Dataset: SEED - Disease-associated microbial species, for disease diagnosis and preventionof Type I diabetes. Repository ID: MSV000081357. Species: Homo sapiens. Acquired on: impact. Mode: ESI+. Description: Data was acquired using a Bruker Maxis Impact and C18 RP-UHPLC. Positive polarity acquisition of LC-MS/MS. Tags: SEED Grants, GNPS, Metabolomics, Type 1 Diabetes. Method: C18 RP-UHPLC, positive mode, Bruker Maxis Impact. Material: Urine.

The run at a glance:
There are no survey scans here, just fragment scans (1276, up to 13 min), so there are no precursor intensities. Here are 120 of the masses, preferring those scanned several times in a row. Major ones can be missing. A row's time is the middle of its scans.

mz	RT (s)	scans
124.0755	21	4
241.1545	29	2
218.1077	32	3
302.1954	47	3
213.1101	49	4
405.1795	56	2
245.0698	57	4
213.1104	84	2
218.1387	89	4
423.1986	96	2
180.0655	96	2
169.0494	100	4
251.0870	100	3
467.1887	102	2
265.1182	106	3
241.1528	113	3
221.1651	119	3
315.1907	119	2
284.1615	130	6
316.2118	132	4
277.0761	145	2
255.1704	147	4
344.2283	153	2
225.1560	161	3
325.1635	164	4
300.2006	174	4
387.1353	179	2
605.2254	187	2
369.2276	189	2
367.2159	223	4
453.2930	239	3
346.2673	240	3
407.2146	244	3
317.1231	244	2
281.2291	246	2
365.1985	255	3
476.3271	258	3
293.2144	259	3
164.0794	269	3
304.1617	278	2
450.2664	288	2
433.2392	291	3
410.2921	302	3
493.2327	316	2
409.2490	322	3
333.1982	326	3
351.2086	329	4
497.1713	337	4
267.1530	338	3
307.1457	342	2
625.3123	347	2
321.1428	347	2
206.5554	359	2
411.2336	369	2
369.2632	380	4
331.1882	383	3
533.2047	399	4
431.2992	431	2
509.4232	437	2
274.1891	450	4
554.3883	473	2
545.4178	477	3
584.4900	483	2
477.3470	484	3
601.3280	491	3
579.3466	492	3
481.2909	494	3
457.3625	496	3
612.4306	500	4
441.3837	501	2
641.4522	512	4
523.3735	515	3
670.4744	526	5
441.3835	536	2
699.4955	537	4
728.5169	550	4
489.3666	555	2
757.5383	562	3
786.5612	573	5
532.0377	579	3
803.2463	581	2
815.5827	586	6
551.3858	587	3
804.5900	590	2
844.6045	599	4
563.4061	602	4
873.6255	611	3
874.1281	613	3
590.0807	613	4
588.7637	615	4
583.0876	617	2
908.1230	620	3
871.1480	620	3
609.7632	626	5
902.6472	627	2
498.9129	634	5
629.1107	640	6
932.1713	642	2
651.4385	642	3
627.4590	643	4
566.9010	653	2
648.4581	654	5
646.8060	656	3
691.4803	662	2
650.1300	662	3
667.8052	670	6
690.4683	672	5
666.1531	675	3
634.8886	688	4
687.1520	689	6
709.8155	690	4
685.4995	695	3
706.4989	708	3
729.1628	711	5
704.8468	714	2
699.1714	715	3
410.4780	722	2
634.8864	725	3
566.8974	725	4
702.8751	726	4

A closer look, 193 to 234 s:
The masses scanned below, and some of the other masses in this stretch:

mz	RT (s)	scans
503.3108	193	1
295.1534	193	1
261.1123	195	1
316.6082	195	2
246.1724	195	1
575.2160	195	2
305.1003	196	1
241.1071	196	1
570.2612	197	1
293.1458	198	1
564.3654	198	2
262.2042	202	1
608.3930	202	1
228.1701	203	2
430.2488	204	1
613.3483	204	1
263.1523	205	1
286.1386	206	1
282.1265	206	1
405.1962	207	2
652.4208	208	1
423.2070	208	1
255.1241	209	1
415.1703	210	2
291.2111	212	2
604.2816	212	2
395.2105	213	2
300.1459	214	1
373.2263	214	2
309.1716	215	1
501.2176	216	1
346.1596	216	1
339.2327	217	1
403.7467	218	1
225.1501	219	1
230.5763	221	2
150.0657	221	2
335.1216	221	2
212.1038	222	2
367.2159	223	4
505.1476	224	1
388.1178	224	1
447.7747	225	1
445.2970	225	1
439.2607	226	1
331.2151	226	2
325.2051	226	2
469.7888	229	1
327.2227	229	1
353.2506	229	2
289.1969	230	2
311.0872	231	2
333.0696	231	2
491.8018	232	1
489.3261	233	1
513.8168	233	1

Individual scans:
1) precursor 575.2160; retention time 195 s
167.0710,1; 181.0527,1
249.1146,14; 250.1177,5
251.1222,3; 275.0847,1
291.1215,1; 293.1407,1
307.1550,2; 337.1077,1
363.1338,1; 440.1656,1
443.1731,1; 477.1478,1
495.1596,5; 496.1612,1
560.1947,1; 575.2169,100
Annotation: [M+Na]+ of C27H36O12; probably Lyoniside, COc1cc(C2c3c(cc(OC)c(O)c3OC)CC(CO)C2COC2OCC(O)C(O)C2O)cc(OC)c1O or a near isomer. (p = 0.79).
Peaks: 575.2169 = C27H36NaO12+ precursor | 293.1407 = C16H21O5+ | 249.1146 = C14H17O4+ | 167.0710 = C9H11O3+
Chance of each structure for C27H36O12 [M+Na]+: Lyoniside, COc1cc(C2c3c(cc(OC)c(O)c3OC)CC(CO)C2COC2OCC(O)C(O)C2O)cc(OC)c1O 0.25 | COc1cc(C2c3c(cc(OC)c(OC4OCC(O)C(O)C4O)c3OC)CC(CO)C2CO)cc(OC)c1O 0.05 | not listed 0.70

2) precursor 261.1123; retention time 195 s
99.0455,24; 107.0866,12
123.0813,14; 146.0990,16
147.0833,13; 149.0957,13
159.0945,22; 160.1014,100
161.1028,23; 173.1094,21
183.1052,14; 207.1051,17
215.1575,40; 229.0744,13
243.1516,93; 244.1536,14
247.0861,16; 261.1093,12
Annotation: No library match. Formula: undetermined. Low-mass fragments fit 107.0866 C8H11+.

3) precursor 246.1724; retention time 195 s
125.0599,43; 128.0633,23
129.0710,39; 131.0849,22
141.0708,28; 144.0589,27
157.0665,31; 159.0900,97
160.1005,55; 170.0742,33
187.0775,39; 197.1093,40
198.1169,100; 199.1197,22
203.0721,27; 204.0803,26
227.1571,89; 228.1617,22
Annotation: Best ion formula, uncertain: C12H24NO4+. This scan alone may not settle the call. Some main peaks are unassigned, so the spectrum may be mixed.

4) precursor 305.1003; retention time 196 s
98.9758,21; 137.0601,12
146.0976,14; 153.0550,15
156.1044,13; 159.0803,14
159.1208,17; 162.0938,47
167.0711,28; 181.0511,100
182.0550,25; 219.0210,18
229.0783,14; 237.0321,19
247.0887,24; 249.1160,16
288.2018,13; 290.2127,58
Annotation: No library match. Formula: undetermined.

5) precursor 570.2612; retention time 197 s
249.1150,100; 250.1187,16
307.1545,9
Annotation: Elutes with scan 1, and the two masses fit one molecule, C27H36O12, as [M+Na]+ there and [M+NH4]+ here. So this ion is probably C27H40NO12+.
Peaks: 307.1545 = C17H23O5+

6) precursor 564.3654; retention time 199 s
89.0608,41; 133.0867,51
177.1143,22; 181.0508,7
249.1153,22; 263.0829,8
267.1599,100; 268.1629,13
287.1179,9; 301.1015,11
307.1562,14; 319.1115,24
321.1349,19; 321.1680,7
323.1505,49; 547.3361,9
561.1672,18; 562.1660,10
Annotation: The ion is C24H54NO13+. This scan alone may not settle the call. (p = 0.92).
Peaks: 547.3361 = C24H51O13+ (NH3 lost) | 307.1562 = C17H23O5+ | 267.1599 = C15H23O4+ | 181.0508 = C9H9O4+ | 133.0867 = C6H13O3+ | 89.0608 = C4H9O2+

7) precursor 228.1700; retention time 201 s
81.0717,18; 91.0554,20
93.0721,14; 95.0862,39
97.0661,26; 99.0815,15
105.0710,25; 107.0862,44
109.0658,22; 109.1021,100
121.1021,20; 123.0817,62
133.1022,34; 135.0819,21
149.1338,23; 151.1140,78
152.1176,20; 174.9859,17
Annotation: C13H23O3+; most likely C13H22O3 as [M+H]+. No structure assigned. What was isolated is the M+1 isotope of that ion. (p = 0.74)

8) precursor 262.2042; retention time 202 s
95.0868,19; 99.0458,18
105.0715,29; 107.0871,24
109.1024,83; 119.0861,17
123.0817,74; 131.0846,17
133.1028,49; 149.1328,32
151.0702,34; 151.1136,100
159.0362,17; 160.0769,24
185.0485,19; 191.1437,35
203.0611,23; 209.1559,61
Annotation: C13H28NO4+; most likely C13H24O4 as [M+NH4]+. No structure assigned. (p = 0.83).
Peaks: 209.1559 = C13H21O2+ (2 H2O + NH3 lost) | 191.1437 = C13H19O+ | 151.1136 = C10H15O+ | 149.1328 = C11H17+ | 133.1028 = C10H13+ | 131.0846 = C10H11+ | 123.0817 = C8H11O+ | 119.0861 = C9H11+ | 109.1024 = C8H13+ | 107.0871 = C8H11+ | 105.0715 = C8H9+ | 99.0458 = C5H7O2+ | 95.0868 = C7H11+

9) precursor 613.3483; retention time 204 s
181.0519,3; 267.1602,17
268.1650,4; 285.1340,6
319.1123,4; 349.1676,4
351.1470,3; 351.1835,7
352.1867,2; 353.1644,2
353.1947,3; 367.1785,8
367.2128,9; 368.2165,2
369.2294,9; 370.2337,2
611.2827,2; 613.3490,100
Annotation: Best ion formula, uncertain: C26H54NaO14+. Another ion of the same compound would help confirm this.

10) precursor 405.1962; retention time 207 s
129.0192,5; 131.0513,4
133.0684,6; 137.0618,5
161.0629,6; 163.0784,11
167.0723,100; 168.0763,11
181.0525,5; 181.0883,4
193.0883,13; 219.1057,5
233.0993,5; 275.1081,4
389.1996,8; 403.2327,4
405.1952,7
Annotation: The ion is C22H29O7+. This scan alone may not settle the call. (p = 0.96).
Peaks: 405.1952 = C22H29O7+ precursor | 275.1081 = C19H15O2+ | 193.0883 = C11H13O3+ | 167.0723 = C9H11O3+ | 137.0618 = C8H9O2+ | 129.0192 = C5H5O4+
Chance of each structure: COc1cc(CCC(=O)CC(O)CCc2cc(OC)c(O)c(OC)c2)ccc1O as [M+H]+ 0.08 | 5,5'-Dimethoxysecoisolariciresinol, COc1cc(CC(CO)C(CO)Cc2cc(OC)c(O)c(OC)c2)cc(OC)c1O as [M+H-H2O]+ 0.03 | COc1cc(CC(O)C(O)CC(O)CCc2cc(OC)c(O)c(OC)c2)ccc1O as [M+H-H2O]+ 0.03 | not listed 0.86

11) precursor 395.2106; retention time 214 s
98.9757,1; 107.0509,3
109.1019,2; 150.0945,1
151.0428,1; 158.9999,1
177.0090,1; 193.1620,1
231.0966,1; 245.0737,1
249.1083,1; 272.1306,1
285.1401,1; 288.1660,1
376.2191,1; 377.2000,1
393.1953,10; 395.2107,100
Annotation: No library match. Formula: undetermined. Losses from the precursor: H2O to 377.2000. Low-mass fragments fit 109.1019 C8H13+.

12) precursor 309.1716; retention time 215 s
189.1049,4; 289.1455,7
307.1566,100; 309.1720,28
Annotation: Best ion formula, uncertain: C15H26NaO5+. This scan alone may not settle the call. Some main peaks are unassigned, so the spectrum may be mixed.

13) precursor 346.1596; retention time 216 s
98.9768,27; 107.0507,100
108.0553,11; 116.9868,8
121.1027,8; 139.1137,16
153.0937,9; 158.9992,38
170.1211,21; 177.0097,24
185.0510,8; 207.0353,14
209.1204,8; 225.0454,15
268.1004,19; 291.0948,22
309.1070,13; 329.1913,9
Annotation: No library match. Formula: undetermined. Low-mass fragments fit 139.1137 C9H15O+, 121.1027 C9H13+.

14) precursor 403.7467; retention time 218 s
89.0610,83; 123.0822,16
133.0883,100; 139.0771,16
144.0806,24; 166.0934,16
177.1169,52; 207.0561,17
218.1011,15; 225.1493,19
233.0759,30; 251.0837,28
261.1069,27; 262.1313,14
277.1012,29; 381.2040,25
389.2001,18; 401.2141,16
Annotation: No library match. Formula: undetermined. Low-mass fragments fit 123.0822 C8H11O+, 89.0610 C4H9O2+.

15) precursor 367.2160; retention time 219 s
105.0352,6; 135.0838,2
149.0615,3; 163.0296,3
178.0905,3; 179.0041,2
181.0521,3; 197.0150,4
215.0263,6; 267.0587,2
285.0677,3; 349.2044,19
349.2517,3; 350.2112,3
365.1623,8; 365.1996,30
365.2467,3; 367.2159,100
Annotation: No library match. Formula candidates: C18H31N4O2S+ 0.15. Losses from the precursor: H2O to 349.2044.

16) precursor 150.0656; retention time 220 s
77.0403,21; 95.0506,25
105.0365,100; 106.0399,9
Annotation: Best ion formula, uncertain: C7H8N3O+. This scan alone may not settle the call. Some main peaks are unassigned, so the spectrum may be mixed.

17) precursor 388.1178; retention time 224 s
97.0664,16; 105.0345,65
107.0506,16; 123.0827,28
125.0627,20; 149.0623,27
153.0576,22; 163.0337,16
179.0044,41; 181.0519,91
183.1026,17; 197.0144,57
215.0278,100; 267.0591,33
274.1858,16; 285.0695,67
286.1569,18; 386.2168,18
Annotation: Formula C16H19F2N3O4S ([M+H]+), rings plus double bonds: 8. No structure assigned.
Peaks: 286.1569 = C16H20N3O2+ (F2O2S lost) | 125.0627 = C4H10FO3+ | 123.0827 = C5H12FO2+ | 97.0664 = C6H9O+

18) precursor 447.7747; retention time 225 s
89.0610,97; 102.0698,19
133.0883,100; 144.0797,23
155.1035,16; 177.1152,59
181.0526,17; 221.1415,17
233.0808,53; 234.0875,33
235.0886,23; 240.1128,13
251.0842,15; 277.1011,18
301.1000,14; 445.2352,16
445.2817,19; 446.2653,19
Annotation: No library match. Formula: undetermined. Low-mass fragments fit 89.0610 C4H9O2+.

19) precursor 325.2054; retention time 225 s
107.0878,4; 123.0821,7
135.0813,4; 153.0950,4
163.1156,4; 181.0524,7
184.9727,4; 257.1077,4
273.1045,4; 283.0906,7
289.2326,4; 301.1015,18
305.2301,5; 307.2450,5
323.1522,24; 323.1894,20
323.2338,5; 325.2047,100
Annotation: Reads as metal adduct ion. (p = 0.58)

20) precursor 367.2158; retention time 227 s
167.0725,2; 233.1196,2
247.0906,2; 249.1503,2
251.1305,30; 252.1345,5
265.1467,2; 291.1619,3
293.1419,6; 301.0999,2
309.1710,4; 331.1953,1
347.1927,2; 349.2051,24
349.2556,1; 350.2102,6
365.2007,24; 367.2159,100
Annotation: Best ion formula, uncertain: C20H31O6+. (p = 0.64).
Peaks: 367.2159 = C20H31O6+ precursor | 349.2051 = C20H29O5+ (H2O lost) | 309.1710 = C17H25O5+ (C3H6O lost) | 293.1419 = C16H21O5+ (C4H10O lost) | 291.1619 = C17H23O4+ (C3H8O2 lost) | 265.1467 = C15H21O4+ (C5H10O2 lost) | 251.1305 = C14H19O4+ (C6H12O2 lost) | 249.1503 = C15H21O3+ (C5H10O3 lost) | 233.1196 = C14H17O3+ (C6H14O3 lost)

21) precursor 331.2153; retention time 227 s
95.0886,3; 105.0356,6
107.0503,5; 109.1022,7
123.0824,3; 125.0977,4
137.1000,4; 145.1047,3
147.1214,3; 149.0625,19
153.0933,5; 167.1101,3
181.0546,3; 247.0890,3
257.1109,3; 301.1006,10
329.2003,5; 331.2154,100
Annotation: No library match. Formula: undetermined. Low-mass fragments fit 123.0824 C8H11O+, 109.1022 C8H13+.

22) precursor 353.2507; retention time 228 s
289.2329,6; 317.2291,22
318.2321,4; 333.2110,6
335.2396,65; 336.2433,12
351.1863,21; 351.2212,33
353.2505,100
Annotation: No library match. Formula: undetermined. Losses from the precursor: H2O to 335.2396, 2 H2O to 317.2291.

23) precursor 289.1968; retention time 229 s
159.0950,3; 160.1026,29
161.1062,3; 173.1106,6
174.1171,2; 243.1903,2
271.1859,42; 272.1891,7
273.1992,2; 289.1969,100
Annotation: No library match. Formula candidates: C14H29N2O2S+ 0.54. Top candidate: [M+H]+ of C14H28N2O2S. If C14H29N2O2S+: fragment formulas: 271.1859 C14H27N2OS+, 243.1903 C13H27N2S+, 173.1106 C8H17N2S+, 159.0950 C7H15N2S+. Losses from the precursor: H2O to 271.1859.

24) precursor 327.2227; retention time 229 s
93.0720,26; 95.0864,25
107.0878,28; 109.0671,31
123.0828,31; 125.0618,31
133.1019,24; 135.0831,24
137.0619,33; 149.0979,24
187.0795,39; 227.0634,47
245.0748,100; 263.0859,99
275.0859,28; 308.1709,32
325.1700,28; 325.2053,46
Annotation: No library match. Formula: undetermined. Low-mass fragments fit 95.0864 C7H11+.

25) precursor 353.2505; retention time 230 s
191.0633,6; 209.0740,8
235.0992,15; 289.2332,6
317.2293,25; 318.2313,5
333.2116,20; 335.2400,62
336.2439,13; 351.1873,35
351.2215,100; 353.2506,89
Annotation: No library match. Formula: undetermined. Losses from the precursor: H2O to 335.2400, 2 H2O to 317.2293.

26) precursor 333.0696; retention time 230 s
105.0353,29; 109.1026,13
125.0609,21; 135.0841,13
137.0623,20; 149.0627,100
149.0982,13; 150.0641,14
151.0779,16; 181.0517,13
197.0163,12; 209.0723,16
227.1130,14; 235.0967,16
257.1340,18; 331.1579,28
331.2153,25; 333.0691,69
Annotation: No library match. Formula: undetermined. Low-mass fragments fit 109.1026 C8H13+.

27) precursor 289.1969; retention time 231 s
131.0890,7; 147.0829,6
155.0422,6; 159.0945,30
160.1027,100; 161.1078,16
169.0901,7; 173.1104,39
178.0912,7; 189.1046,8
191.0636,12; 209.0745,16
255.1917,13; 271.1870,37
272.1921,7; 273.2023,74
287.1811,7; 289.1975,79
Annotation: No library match. Formula candidates: C14H29N2O2S+ 0.31. Losses from the precursor: H2O to 271.1870.

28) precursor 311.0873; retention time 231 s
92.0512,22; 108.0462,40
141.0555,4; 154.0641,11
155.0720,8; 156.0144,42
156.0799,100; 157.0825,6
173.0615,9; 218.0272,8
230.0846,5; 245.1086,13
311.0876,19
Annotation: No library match. Formula candidates: C13H15N2O7+ 0.56. Top candidate: [M+H]+ of C13H14N2O7. If C13H15N2O7+: fragment formulas: 218.0272 C7H8NO7+, 173.0615 C11H9O2+, 156.0799 C11H10N+, 156.0144 C2H6NO7+, 155.0720 C8H11O3+, 154.0641 C11H8N+, 141.0555 C7H9O3+, 108.0462 C6H6NO+, 92.0512 C6H6N+.

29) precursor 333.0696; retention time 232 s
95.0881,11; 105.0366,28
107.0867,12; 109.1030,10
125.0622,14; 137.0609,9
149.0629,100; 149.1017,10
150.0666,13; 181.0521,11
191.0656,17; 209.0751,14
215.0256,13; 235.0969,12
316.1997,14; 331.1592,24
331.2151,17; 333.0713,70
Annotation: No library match. Formula: undetermined. Low-mass fragments fit 109.1030 C8H13+, 107.0867 C8H11+.

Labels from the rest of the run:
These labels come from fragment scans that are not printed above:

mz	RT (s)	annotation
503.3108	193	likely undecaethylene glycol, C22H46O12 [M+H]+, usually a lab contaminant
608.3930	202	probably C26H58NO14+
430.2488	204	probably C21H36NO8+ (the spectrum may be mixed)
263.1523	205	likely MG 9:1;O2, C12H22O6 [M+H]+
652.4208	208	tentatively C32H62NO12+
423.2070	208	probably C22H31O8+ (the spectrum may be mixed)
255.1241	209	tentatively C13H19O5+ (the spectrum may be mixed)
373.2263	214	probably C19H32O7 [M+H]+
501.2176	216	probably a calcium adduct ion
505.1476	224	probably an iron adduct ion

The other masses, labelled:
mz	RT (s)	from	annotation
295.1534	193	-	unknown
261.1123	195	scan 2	unknown
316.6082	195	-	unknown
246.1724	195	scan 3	tentatively C12H24NO4+ (the spectrum may be mixed)
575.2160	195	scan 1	likely Lyoniside or an isomer, C27H36O12 [M+Na]+
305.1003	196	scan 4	unknown
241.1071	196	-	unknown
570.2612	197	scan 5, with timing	probably [M+NH4]+ of the molecule that gives 575.2160 (likely Lyoniside or an isomer)
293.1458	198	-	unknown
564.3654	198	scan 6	probably C24H54NO13+
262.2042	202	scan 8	probably C13H24O4 [M+NH4]+
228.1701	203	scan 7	perhaps an isotope peak of C13H23O3+
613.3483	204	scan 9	tentatively C26H54NaO14+
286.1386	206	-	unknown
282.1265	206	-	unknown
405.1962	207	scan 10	probably C22H29O7+
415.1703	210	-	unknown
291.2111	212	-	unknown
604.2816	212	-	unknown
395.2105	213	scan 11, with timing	probably [M+Na]+ of the molecule that gives 373.2263 (C19H32O7)
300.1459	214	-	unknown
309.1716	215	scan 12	tentatively C15H26NaO5+ (the spectrum may be mixed)
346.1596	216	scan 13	unknown
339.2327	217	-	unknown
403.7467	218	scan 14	unknown
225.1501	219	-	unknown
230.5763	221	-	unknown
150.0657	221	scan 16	tentatively C7H8N3O+ (the spectrum may be mixed)
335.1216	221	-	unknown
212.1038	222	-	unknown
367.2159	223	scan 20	tentatively C20H31O6+
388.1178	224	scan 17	probably C16H19F2N3O4S [M+H]+
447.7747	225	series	likely an ethoxylated polymer, one of a series with steps of C2H4O
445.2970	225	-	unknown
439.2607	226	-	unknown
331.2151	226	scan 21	unknown
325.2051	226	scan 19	probably a metal adduct ion
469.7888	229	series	likely an ethoxylated polymer, one of a series with steps of C2H4O
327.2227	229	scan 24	unknown
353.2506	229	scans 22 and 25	unknown
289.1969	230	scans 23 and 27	unknown
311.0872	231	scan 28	unknown
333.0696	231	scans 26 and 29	unknown
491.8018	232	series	likely an ethoxylated polymer, one of a series with steps of C2H4O
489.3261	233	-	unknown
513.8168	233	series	likely an ethoxylated polymer, one of a series with steps of C2H4O

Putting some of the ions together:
- At 195 s, 2 masses probably come from one molecule, likely Lyoniside or an isomer (C27H36O12): 575.2160 [M+Na]+ and 570.2612 [M+NH4]+.
- At 214 s, 2 masses probably come from one molecule, C19H32O7: 373.2263 [M+H]+ and 395.2105 [M+Na]+.